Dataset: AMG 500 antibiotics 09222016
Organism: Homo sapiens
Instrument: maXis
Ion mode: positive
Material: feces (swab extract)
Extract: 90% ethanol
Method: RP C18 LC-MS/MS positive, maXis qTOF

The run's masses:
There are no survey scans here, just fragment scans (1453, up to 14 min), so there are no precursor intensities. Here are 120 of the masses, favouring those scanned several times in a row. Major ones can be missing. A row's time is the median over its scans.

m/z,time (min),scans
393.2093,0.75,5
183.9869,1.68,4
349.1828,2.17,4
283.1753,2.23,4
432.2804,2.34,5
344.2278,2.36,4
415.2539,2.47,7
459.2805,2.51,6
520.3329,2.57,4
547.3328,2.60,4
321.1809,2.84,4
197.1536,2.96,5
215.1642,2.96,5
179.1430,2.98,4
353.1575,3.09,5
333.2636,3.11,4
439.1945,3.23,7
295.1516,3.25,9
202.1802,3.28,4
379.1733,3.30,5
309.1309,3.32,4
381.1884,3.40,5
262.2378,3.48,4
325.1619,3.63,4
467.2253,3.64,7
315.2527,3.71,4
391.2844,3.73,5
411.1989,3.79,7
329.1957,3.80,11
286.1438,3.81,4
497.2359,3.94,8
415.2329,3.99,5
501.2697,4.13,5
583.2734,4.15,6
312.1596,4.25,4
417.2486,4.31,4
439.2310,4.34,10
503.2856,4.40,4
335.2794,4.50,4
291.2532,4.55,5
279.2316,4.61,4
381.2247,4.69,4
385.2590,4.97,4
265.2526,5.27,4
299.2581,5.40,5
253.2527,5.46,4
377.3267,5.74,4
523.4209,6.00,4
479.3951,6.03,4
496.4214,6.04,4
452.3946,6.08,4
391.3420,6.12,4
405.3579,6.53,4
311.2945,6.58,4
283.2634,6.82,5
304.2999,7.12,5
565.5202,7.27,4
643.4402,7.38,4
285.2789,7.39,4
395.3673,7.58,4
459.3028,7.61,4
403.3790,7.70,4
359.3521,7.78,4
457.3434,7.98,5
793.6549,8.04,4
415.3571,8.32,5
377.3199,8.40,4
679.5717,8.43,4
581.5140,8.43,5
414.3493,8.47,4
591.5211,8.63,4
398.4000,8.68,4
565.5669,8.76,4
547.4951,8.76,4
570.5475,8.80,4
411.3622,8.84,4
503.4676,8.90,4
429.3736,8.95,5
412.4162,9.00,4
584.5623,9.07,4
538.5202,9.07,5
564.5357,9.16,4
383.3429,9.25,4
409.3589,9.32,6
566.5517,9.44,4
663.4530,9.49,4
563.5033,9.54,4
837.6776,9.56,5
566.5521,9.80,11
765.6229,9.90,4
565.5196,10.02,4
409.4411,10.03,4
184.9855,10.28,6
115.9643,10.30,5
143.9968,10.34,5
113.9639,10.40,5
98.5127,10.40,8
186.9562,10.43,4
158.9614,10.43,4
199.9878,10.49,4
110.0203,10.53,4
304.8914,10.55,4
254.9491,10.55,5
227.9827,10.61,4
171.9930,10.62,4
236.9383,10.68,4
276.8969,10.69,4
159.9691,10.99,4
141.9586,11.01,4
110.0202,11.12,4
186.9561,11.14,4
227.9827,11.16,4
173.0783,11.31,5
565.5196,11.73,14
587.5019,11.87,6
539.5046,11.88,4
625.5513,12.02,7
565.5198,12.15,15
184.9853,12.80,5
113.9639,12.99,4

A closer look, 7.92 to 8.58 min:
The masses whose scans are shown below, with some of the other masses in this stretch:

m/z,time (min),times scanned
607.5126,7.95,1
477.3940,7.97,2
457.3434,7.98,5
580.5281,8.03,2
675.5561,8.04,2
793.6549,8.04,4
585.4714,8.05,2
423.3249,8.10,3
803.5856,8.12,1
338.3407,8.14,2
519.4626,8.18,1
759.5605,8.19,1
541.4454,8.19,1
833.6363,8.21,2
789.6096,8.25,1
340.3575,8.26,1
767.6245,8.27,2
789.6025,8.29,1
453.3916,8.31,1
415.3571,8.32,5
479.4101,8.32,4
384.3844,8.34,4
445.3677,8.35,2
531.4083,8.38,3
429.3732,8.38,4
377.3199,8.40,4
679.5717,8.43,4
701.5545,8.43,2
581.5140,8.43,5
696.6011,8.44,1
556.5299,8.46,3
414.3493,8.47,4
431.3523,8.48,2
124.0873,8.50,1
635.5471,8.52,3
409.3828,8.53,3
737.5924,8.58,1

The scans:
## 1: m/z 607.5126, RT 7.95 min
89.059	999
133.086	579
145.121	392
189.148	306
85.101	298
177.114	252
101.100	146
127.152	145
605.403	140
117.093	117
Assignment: By mass alone: 133.086 C6H13O3+, 89.059 C4H9O2+. Commonly read as 133.086 (polyethylene glycol unit), 89.059 (polyethylene glycol unit), though other structures fit. No confident formula. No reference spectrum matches.

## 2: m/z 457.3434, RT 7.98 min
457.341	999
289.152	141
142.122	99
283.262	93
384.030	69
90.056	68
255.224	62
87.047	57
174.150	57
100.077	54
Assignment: By mass alone: 174.150 C9H20NO2+, 90.056 C3H8NO2+. No confident formula. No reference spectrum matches.

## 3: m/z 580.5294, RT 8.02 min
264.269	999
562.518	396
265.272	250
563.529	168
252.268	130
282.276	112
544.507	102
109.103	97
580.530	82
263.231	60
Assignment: C36H70NO4+; most likely C36H69NO4 as [M+H]+. No structure assigned. (p = 0.94). Likely class: Sphingolipids.
Assigned peaks:
  252.268 C17H34N+
  264.269 C18H34N+
  544.507 C36H66NO2+
  562.518 C36H68NO3+
  580.530 C36H70NO4+ (precursor)

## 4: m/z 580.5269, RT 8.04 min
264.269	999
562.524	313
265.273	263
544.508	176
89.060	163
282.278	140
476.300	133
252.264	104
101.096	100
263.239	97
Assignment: Tentatively the lipid Cer 36:2;O3 (C36H69NO4, [M+H]+). A better scan would help confirm this. (p = 0.52).
Assigned peaks:
  101.096 C6H13O+
  264.269 C18H34N+
  544.508 C36H66NO2+

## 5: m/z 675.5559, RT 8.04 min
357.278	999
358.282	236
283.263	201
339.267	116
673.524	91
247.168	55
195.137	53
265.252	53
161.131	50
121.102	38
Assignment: C42H75O6+; most likely C42H74O6 as [M+H]+. No structure assigned. (p = 0.87).
Assigned peaks:
  195.137 C12H19O2+
  265.252 C18H33O+
  283.263 C18H35O2+
  357.278 C24H37O2+
Candidates for C42H74O6 [M+H]+, with the chance of each:
  CCCCCCC(O)CCCCCCCCCCC(=O)OC1CCC2(C)C(CCC3C2CC(O)C2(C)C(C(C)CCC(=O)O)CCC32)C1 (in silico) (8%)
  CCCCCCC(O)CCCCCCCCCCC(=O)OC1CCC2(C)C(C1)CC(O)C1C2CCC2(C)C(C(C)CCC(=O)O)CCC12 (in silico) (6%)
  none of these (86%)

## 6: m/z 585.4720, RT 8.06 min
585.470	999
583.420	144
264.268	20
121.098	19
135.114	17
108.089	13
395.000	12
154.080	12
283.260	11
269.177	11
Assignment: No confident formula. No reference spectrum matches.

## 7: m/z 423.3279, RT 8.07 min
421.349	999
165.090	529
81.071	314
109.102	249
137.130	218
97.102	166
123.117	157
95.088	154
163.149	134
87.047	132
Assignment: Ion formula C29H43O2+; adduct and structure open. A better scan would help confirm this.

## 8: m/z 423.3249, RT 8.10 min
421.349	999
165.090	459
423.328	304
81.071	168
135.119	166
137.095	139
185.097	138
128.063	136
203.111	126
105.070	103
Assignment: Ion formula C29H43O2+; adduct and structure open. A better scan would help confirm this.

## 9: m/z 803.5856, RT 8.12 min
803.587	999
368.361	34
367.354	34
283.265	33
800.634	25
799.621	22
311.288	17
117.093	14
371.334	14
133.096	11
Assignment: Tentative composition C42H84NaO12+. This ion alone may not settle the call.

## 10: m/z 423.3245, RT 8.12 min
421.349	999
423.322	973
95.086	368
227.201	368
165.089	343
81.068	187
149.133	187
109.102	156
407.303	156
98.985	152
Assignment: By mass alone: 149.133 C11H17+, 109.102 C8H13+. No confident formula. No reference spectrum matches.

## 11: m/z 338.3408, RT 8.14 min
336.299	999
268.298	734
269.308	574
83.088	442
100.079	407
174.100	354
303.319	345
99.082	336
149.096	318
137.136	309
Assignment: No confident formula. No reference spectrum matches.

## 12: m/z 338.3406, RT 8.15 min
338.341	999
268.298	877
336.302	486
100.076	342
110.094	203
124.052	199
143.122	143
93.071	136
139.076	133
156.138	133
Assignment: Tentative composition C22H44NO+. A better scan would help confirm this.

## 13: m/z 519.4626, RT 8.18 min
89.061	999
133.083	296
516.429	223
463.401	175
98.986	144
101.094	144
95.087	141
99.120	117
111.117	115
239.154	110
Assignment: Precursor loses C4H8 to 463.401. By mass alone: 111.117 C8H15+. No confident formula. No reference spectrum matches.

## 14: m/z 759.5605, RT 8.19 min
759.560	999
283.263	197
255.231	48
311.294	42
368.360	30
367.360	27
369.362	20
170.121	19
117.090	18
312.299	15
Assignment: C40H80NaO11+; most likely C40H80O11 as [M+Na]+. No structure assigned. This ion alone may not settle the call. (p = 0.81).
Assigned peaks:
  117.090 C6H13O2+
  255.231 C16H31O2+
  283.263 C18H35O2+
  311.294 C20H39O2+

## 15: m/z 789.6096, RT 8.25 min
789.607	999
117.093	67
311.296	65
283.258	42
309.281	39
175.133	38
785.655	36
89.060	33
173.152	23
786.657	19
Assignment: By mass alone: 89.060 C4H9O2+. Commonly read as 89.060 (polyethylene glycol unit), though other structures fit. No confident formula. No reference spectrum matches.

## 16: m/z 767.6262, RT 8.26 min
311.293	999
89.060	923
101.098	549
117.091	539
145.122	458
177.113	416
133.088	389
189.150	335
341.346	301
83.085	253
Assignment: By mass alone: 117.091 C6H13O2+, 89.060 C4H9O2+, 83.085 C6H11+. Commonly read as 89.060 (polyethylene glycol unit), though other structures fit. No confident formula. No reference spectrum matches.

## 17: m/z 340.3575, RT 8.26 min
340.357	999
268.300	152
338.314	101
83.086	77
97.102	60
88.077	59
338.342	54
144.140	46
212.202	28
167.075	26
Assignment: C22H46NO+; most likely C22H45NO as [M+H]+. No structure assigned.

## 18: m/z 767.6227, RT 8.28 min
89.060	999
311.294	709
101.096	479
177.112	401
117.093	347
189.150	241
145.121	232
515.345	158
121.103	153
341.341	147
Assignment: By mass alone: 89.060 C4H9O2+. Commonly read as 89.060 (polyethylene glycol unit), though other structures fit. No confident formula. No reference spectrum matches.

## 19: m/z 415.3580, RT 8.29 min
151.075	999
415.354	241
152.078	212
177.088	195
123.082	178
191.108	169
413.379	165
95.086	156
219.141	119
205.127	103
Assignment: Tentative composition C28H47O2+. (p = 0.59). Likely class: Prenol lipids.
Assigned peaks:
  95.086 C7H11+
  151.075 C9H11O2+
  415.354 C28H47O2+ (precursor)
Candidates for C28H46O2 [M+H]+, with the chance of each:
  CC(=CCCC1(C)CCc2cc(O)c(C)c(C)c2O1)CCCC(C)CCCC(C)C (10%)
  CC(C)=CCCC(C)CCCC(C)CCCC1(C)CCc2cc(O)c(C)c(C)c2O1 (9%)
  CC(=CCCC(C)CCCC1(C)CCc2cc(O)c(C)c(C)c2O1)CCCC(C)C (8%)
  CC(=CCCC(C)CCCC1(C)CCc2c(C)c(O)cc(C)c2O1)CCCC(C)C (7%)
  CC(=CCCC1(C)CCc2c(C)c(O)cc(C)c2O1)CCCC(C)CCCC(C)C (6%)
  none of these (60%)

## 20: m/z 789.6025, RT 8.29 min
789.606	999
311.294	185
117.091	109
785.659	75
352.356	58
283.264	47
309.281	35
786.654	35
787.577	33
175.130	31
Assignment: By mass alone: 117.091 C6H13O2+. No confident formula. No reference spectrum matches.

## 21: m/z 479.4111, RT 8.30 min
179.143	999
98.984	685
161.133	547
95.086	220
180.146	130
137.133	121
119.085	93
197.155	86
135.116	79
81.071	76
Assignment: Ion formula C30H55O4+; adduct and structure open. (p = 0.99).
Assigned peaks:
  95.086 C7H11+
  119.085 C9H11+
  135.116 C10H15+
  137.133 C10H17+
  161.133 C12H17+
  179.143 C12H19O+

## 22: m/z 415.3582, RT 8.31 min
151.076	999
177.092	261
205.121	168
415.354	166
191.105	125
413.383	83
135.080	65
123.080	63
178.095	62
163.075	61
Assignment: Tentative composition C28H47O2+. A better scan would help confirm this. (p = 0.81).
Assigned peaks:
  123.080 C8H11O+
  135.080 C9H11O+
  151.076 C9H11O2+
  163.075 C10H11O2+
  177.092 C11H13O2+
  415.354 C28H47O2+ (precursor)
Candidates for C28H46O2 [M+H]+, with the chance of each:
  CC(C)=CCCC(C)CCCC(C)CCCC1(C)CCc2cc(O)c(C)c(C)c2O1 (10%)
  CC(=CCCC1(C)CCc2cc(O)c(C)c(C)c2O1)CCCC(C)CCCC(C)C (9%)
  CC(=CCCC(C)CCCC1(C)CCc2cc(O)c(C)c(C)c2O1)CCCC(C)C (9%)
  CC(=CCCC(C)CCCC1(C)CCc2c(C)c(O)cc(C)c2O1)CCCC(C)C (7%)
  CC(C)=CCCC(C)CCCC(C)CCCC1(C)CCc2c(C)c(O)cc(C)c2O1 (6%)
  none of these (59%)

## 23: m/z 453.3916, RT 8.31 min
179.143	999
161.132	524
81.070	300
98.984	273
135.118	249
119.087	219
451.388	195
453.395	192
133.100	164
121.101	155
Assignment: By mass alone: 161.132 C12H17+, 81.070 C6H9+. No confident formula. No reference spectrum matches.

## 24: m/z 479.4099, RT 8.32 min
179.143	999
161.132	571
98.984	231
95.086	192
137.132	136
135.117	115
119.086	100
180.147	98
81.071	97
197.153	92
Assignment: C30H55O4+; most likely C30H54O4 as [M+H]+. No structure assigned. (p = 0.97).
Assigned peaks:
  81.071 C6H9+
  95.086 C7H11+
  119.086 C9H11+
  135.117 C10H15+
  137.132 C10H17+
  161.132 C12H17+
  179.143 C12H19O+

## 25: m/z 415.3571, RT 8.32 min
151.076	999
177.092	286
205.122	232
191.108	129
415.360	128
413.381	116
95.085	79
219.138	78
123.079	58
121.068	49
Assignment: Ion formula C28H47O2+; adduct and structure open. (p = 0.99).
Assigned peaks:
  95.085 C7H11+
  151.076 C9H11O2+
  205.122 C13H17O2+
  219.138 C14H19O2+
  415.360 C28H47O2+ (precursor)
Candidates for C28H46O2 [M+H]+, with the chance of each:
  CC(C)=CCCC(C)CCCC(C)CCCC1(C)CCc2cc(O)c(C)c(C)c2O1 (15%)
  CC(C)=CCCC(C)CCCC(C)CCCC1(C)CCc2c(C)c(O)cc(C)c2O1 (7%)
  none of these (78%)

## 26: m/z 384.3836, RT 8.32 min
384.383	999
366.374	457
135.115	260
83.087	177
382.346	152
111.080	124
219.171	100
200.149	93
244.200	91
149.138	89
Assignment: Ion formula C24H50NO2+; adduct and structure open.

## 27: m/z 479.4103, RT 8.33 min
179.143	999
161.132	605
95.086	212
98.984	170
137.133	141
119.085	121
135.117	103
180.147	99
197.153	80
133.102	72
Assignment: C30H55O4+; most likely C30H54O4 as [M+H]+. No structure assigned. (p = 0.97).
Assigned peaks:
  95.086 C7H11+
  119.085 C9H11+
  133.102 C10H13+
  135.117 C10H15+
  137.133 C10H17+
  161.132 C12H17+
  179.143 C12H19O+

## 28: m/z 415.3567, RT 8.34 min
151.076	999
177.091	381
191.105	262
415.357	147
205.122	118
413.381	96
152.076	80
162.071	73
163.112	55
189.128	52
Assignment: Tentative composition C28H47O2+. A better scan would help confirm this. (p = 0.85).
Assigned peaks:
  151.076 C9H11O2+
  163.112 C11H15O+
  177.091 C11H13O2+
  189.128 C13H17O+
  205.122 C13H17O2+
  415.357 C28H47O2+ (precursor)
Candidates for C28H46O2 [M+H]+, with the chance of each:
  CC(=CCCC1(C)CCc2cc(O)c(C)c(C)c2O1)CCCC(C)CCCC(C)C (11%)
  CC(C)=CCCC(C)CCCC(C)CCCC1(C)CCc2cc(O)c(C)c(C)c2O1 (11%)
  CC(=CCCC(C)CCCC1(C)CCc2cc(O)c(C)c(C)c2O1)CCCC(C)C (11%)
  CC(=CCCC(C)CCCC1(C)CCc2c(C)c(O)cc(C)c2O1)CCCC(C)C (6%)
  dehydro-gamma-tocopherol, Cc1c(O)cc2c(c1C)OC(C)(CCCC(C)CCCC(C)CCCC(C)C)C=C2 (5%)
  none of these (56%)

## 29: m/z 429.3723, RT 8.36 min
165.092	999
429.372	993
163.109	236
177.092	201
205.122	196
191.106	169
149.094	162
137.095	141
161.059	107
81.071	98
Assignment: Ion formula C29H49O2+; adduct and structure open. A better scan would help confirm this. (p = 0.96).
Assigned peaks:
  161.059 C10H9O2+
  165.092 C10H13O2+
  177.092 C11H13O2+
  205.122 C13H17O2+

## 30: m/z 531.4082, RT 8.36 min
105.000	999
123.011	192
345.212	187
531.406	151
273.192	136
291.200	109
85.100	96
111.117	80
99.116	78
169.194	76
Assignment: C30H59O5S+; most likely C30H58O5S as [M+H]+. No structure assigned. (p = 0.97).
Assigned peaks:
  99.116 C7H15+
  105.000 C3H5O2S+
  111.117 C8H15+
  123.011 C3H7O3S+
  291.200 C15H31O3S+
  531.406 C30H59O5S+ (precursor)
Candidates for C30H58O5S [M+H]+, with the chance of each:
  Didodecyl 3,3'-sulphinylbispropionate, CCCCCCCCCCCCOC(=O)CC[S+]([O-])CCC(=O)OCCCCCCCCCCCC (21%)
  CCCCCCCCCCCCOC(=O)CCSCCC(=O)OCCCCCCC(O)CCCCC (12%)
  none of these (67%)

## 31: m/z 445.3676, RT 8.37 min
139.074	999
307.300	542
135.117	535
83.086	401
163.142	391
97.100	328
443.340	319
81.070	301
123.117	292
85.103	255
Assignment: Tentative composition C29H49O3+.

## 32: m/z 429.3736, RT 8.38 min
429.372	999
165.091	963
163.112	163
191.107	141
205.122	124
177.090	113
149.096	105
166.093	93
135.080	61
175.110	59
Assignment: Ion formula C29H49O2+; adduct and structure open. (p = 0.99).
Assigned peaks:
  135.080 C9H11O+
  149.096 C10H13O+
  163.112 C11H15O+
  165.091 C10H13O2+
  177.090 C11H13O2+
  191.107 C12H15O2+
  205.122 C13H17O2+
  429.372 C29H49O2+ (precursor)

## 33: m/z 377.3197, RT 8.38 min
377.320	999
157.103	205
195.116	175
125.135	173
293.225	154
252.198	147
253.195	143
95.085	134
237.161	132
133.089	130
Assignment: Ion formula C28H41+; adduct and structure open. A better scan would help confirm this.

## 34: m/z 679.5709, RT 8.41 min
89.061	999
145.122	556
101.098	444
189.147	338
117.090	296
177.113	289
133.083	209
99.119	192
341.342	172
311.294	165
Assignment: Tentative composition C38H79O9+. (p = 0.65).
Assigned peaks:
  117.090 C6H13O2+
  145.122 C8H17O2+
  311.294 C20H39O2+
  341.342 C22H45O2+

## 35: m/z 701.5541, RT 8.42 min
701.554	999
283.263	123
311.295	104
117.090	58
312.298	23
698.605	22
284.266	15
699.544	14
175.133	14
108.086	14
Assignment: Tentative composition C38H78NaO9+. This ion alone may not settle the call. (p = 0.73).
Assigned peaks:
  117.090 C6H13O2+
  175.133 C9H19O3+
  283.263 C18H35O2+
  311.295 C20H39O2+
  701.554 C38H78NaO9+ (precursor)

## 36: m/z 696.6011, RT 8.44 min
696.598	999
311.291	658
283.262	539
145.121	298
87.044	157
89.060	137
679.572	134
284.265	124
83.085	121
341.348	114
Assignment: Tentative composition C38H82NO9+. This ion alone may not settle the call.

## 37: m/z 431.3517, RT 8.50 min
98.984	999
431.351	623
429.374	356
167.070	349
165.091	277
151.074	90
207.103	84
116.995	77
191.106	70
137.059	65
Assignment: Tentative composition C28H47O3+. A better scan would help confirm this.

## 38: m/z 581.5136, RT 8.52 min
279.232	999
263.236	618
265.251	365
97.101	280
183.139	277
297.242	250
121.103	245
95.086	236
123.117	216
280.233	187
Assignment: Tentative composition C36H69O5+. (p = 0.83).
Assigned peaks:
  95.086 C7H11+
  97.101 C7H13+
  123.117 C9H15+
  263.236 C18H31O+
  279.232 C18H31O2+
  297.242 C18H33O3+

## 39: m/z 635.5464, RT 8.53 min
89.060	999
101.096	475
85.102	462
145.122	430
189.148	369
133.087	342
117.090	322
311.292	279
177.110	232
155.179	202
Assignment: C36H75O8+; most likely C36H74O8 as [M+H]+. No structure assigned. (p = 0.75).
Assigned peaks:
  85.102 C6H13+
  101.096 C6H13O+
  117.090 C6H13O2+
  145.122 C8H17O2+
  155.179 C11H23+
  189.148 C10H21O3+
Candidates for C36H74O8 [M+H]+, with the chance of each:
  CCCCCCCCCCCCCCCCCCOCCOCCOCCOCCOCCOCCOCCOCCCC (14%)
  CCCCCCCCCCCCCCCCOCCOCCOCCOCCOCCOCCOCCOCCCCCC (12%)
  CCCCCCCCCCCCCCCOCCOCCOCCOCCOCCOCCOCCOCCCCCCC (5%)
  CCCCCCCCCCCCOCCOCCOCCOCCOCCOCCOCCOCCCCCCCCCC (4%)
  none of these (65%)

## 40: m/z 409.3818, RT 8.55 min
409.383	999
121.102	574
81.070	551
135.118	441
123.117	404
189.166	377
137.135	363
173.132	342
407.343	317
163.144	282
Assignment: Ion formula C30H49+; adduct and structure open. A better scan would help confirm this.

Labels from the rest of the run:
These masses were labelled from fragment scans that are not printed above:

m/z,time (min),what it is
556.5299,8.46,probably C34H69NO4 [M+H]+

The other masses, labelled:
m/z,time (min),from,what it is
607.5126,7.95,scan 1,unknown
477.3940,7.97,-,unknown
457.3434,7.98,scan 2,unknown
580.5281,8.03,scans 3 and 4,"tentatively Cer 36:2;O3, C36H69NO4 [M+H]+"
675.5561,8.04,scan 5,probably C42H74O6 [M+H]+
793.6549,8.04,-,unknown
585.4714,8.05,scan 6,unknown
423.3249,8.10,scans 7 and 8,probably C29H43O2+
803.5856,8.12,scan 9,tentatively C42H84NaO12+
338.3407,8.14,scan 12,tentatively C22H44NO+
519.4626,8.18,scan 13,unknown
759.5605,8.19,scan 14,probably C40H80O11 [M+Na]+
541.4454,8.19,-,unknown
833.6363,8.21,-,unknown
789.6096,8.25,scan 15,unknown
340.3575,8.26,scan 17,probably C22H45NO [M+H]+
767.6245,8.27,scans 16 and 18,unknown
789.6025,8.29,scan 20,unknown
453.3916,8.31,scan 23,unknown
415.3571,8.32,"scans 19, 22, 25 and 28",tentatively C28H47O2+
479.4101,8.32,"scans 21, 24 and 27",probably C30H54O4 [M+H]+
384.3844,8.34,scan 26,probably C24H50NO2+
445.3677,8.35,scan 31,tentatively C29H49O3+
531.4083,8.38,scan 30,probably C30H58O5S [M+H]+
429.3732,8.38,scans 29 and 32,probably C29H49O2+
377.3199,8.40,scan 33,probably C28H41+
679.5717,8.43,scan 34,"tentatively C38H79O9+, in a PEG-type series, so probably a contaminant"
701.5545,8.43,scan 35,tentatively C38H78NaO9+
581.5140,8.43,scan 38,tentatively C36H69O5+
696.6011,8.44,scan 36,tentatively C38H82NO9+
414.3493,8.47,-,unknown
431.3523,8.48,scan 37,tentatively C28H47O3+
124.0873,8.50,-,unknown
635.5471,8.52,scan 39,"probably C36H74O8 [M+H]+, in a PEG-type series, so probably a contaminant"
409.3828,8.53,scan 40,probably C30H49+
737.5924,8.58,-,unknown